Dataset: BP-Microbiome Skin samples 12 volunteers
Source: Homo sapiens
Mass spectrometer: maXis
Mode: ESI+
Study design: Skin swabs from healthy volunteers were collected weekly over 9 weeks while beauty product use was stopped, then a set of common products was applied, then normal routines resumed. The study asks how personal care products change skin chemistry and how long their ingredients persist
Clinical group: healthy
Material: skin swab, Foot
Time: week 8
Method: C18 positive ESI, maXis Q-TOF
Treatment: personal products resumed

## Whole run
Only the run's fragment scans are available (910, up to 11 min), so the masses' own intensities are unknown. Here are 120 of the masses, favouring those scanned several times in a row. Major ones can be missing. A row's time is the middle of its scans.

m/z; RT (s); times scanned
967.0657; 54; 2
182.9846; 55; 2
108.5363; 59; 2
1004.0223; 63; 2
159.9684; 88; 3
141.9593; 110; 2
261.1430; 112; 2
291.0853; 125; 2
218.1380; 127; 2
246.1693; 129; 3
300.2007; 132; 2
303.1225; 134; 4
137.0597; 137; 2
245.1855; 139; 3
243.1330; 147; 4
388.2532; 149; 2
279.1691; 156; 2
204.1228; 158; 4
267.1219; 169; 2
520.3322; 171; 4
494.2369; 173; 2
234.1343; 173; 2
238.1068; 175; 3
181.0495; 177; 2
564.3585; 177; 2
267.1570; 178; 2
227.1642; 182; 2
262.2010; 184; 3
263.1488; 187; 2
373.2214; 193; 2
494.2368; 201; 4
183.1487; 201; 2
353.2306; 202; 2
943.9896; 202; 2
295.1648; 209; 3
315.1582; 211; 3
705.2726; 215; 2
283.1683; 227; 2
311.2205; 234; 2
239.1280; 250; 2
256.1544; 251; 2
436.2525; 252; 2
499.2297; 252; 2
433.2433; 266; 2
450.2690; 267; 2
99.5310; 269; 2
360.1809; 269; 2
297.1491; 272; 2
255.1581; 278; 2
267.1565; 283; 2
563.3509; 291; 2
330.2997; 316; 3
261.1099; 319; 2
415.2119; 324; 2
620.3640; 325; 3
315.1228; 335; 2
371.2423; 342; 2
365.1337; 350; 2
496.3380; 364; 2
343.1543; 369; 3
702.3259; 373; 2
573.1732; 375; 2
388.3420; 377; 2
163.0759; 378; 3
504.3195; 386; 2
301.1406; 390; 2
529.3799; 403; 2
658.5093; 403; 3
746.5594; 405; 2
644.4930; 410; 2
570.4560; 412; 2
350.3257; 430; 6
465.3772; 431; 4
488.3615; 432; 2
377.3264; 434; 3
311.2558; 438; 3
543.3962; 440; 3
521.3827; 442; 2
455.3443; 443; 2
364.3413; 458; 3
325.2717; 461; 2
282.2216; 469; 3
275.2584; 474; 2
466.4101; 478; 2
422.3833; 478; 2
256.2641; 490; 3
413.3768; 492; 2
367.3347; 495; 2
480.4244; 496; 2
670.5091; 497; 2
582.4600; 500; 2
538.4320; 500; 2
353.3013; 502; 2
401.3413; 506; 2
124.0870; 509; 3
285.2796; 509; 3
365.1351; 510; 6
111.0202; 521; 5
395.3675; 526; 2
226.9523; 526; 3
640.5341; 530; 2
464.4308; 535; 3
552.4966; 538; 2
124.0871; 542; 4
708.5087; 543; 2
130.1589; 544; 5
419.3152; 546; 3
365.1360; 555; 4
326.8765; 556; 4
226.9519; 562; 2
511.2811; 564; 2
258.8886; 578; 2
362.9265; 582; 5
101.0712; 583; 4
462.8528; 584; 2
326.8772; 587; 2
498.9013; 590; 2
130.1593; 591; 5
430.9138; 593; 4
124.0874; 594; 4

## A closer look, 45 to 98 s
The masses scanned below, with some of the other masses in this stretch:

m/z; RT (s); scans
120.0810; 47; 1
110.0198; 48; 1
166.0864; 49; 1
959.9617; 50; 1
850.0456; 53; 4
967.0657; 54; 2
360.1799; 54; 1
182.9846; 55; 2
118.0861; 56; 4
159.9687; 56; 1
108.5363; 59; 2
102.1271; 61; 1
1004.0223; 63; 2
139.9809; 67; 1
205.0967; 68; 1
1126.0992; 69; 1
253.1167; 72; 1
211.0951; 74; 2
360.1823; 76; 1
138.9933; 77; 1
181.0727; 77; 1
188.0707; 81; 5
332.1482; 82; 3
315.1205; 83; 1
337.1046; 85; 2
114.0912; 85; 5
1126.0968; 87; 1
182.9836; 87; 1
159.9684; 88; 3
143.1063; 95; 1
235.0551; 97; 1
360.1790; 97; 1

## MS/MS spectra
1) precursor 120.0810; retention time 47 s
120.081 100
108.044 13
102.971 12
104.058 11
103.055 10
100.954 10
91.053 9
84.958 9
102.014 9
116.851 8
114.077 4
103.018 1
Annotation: Best ion formula, uncertain: C8H10N+.

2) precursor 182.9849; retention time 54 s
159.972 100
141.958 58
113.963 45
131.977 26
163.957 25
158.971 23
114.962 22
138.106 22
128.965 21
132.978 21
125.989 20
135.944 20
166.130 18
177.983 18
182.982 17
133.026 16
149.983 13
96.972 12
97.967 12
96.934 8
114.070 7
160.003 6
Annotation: Likely inorganic or metal-containing ion. This scan alone may not settle the call.

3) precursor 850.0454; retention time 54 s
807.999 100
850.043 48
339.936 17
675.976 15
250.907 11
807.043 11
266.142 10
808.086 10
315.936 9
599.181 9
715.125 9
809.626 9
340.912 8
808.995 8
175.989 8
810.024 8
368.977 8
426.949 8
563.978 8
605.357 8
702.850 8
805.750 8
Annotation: Mass differences fit C3H6 to 807.999, HNCO to 807.043.

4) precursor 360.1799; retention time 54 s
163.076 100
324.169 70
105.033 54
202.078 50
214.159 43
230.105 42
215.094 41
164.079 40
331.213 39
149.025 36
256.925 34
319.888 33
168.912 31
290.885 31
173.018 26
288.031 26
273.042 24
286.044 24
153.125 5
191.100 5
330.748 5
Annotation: Best ion formula, uncertain: C20H26NO5+. This scan alone may not settle the call. Much of the strong signal is not assigned to this ion.

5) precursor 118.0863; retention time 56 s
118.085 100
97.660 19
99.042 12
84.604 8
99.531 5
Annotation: Best ion formula, uncertain: C5H12NO2+. This scan alone may not settle the call.

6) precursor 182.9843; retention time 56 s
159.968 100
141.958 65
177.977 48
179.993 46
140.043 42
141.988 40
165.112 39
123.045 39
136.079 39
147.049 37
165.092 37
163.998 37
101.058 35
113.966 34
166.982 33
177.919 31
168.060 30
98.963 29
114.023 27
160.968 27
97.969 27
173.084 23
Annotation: Likely inorganic or metal-containing ion. This scan alone may not settle the call.

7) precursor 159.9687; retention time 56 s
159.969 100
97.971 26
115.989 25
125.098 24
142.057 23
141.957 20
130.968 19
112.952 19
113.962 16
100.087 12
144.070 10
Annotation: Best ion formula, uncertain: C4H2NO4S+. This scan alone may not settle the call.

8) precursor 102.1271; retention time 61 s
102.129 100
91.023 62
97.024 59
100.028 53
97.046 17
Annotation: Best ion formula, uncertain: C6H16N+. This scan alone may not settle the call. Much of the strong signal is not assigned to this ion.

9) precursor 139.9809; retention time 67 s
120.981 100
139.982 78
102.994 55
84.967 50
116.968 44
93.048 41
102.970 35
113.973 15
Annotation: Likely inorganic or metal-containing ion. This scan alone may not settle the call.

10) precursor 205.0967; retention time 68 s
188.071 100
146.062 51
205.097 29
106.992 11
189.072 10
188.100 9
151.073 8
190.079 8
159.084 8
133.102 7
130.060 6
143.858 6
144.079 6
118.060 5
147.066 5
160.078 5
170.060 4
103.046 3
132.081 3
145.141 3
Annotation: [M+H]+ of C11H12N2O2, probably Tryptophan, NC(Cc1c[nH]c2ccccc12)C(=O)O. This scan alone may not settle the call.
Fragment ions:
133.102 C10H13+ (CN2O2 lost)
170.060 C11H8NO+ (H2O + NH3 lost)
188.071 C11H10NO2+ (NH3 lost)
205.097 C11H13N2O2+ precursor
Chance of each structure for C11H12N2O2 [M+H]+:
Tryptophan, NC(Cc1c[nH]c2ccccc12)C(=O)O, p=0.87
other, p=0.13

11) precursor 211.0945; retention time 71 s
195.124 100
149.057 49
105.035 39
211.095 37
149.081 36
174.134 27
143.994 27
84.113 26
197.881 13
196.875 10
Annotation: Ion formula C11H15O4+; adduct and structure open. This scan alone may not settle the call. Much of the strong signal is not assigned to this ion.

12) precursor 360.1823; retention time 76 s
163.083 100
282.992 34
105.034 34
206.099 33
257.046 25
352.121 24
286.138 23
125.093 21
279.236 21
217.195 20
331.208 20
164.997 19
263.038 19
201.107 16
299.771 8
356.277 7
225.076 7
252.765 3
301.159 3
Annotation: Best ion formula, uncertain: C20H26NO5+. This scan alone may not settle the call. Much of the strong signal is not assigned to this ion.

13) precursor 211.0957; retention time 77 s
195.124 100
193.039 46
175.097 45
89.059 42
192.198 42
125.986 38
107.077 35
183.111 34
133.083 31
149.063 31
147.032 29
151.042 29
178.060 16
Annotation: Ion formula C11H15O4+; adduct and structure open. This scan alone may not settle the call. Much of the strong signal is not assigned to this ion.

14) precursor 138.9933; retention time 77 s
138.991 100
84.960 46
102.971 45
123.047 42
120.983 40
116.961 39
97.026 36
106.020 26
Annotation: Likely inorganic or metal-containing ion. This scan alone may not settle the call.

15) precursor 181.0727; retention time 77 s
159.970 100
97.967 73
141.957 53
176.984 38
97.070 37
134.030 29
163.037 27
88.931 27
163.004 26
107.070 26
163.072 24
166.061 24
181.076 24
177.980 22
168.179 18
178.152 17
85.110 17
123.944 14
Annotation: Likely inorganic or metal-containing ion. This scan alone may not settle the call.

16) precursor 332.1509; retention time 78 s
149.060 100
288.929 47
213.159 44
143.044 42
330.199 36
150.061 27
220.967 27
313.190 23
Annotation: Best ion formula, uncertain: C18H22NO5+. This scan alone may not settle the call. Much of the strong signal is not assigned to this ion.

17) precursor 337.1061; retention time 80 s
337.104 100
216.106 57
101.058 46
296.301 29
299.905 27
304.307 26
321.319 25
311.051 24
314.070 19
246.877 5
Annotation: Best ion formula, uncertain: C18H18NaO5+. This ion alone may not settle the call. Much of the strong signal is not assigned to this ion.

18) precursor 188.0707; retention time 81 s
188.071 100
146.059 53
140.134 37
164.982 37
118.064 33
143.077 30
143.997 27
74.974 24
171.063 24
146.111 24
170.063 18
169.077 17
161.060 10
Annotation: Ion formula C11H10NO2+; adduct and structure open.

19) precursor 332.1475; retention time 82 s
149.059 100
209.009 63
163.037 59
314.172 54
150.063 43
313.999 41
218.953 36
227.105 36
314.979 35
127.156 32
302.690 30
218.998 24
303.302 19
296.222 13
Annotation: Ion formula C18H22NO5+; adduct and structure open. This scan alone may not settle the call. Much of the strong signal is not assigned to this ion.

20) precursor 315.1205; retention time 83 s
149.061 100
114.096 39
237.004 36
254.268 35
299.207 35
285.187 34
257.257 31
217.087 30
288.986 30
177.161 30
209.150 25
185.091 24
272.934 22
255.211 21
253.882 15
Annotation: Best ion formula, uncertain: C18H19O5+. This scan alone may not settle the call. Much of the strong signal is not assigned to this ion.

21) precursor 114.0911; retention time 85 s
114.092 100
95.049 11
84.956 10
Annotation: Ion formula C6H12NO+; adduct and structure open. This scan alone may not settle the call.

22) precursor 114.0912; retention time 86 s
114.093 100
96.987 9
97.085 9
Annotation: Ion formula C6H12NO+; adduct and structure open. This scan alone may not settle the call.

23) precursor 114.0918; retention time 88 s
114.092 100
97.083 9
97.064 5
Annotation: Ion formula C6H12NO+; adduct and structure open. This scan alone may not settle the call.

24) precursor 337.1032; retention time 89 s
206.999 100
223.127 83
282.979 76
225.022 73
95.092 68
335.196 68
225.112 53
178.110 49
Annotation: Best ion formula, uncertain: C18H18NaO5+. This ion alone may not settle the call. Much of the strong signal is not assigned to this ion.

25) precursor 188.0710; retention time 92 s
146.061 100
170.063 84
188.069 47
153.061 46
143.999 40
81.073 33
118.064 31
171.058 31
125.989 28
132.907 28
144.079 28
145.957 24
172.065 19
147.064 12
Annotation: Ion formula C11H10NO2+; adduct and structure open.

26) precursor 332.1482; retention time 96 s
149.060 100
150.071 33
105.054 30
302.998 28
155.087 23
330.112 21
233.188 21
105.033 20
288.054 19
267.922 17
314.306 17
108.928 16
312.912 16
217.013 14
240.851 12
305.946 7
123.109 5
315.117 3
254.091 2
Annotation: Best ion formula, uncertain: C18H22NO5+. This scan alone may not settle the call.

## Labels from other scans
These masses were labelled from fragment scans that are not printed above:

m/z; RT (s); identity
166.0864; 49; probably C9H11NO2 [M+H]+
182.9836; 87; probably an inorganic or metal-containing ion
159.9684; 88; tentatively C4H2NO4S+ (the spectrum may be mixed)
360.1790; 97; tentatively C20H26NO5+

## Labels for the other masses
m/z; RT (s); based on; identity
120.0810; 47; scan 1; tentatively C8H10N+
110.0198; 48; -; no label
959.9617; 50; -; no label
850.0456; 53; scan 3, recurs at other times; no label (perhaps background, or a peak's tail)
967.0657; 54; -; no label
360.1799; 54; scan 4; tentatively C20H26NO5+ (the spectrum may be mixed)
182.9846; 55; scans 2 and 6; probably an inorganic or metal-containing ion
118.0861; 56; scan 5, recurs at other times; tentatively C5H12NO2+ (perhaps background, or a peak's tail)
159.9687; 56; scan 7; tentatively C4H2NO4S+
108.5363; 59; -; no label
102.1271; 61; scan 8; tentatively C6H16N+ (the spectrum may be mixed)
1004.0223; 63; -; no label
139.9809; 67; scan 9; probably an inorganic or metal-containing ion
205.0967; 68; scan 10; likely Tryptophan, C11H12N2O2 [M+H]+
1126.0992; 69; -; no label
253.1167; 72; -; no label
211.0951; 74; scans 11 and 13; probably C11H15O4+ (the spectrum may be mixed)
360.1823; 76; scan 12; tentatively C20H26NO5+ (the spectrum may be mixed)
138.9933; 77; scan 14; probably an inorganic or metal-containing ion
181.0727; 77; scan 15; probably an inorganic or metal-containing ion
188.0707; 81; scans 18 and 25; probably C11H10NO2+
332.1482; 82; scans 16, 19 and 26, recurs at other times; tentatively C18H22NO5+ (the spectrum may be mixed) (perhaps background, or a peak's tail)
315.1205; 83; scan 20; tentatively C18H19O5+ (the spectrum may be mixed)
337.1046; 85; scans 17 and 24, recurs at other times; tentatively C18H18NaO5+ (the spectrum may be mixed) (perhaps background, or a peak's tail)
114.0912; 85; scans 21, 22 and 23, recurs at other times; probably C6H12NO+ (perhaps background, or a peak's tail)
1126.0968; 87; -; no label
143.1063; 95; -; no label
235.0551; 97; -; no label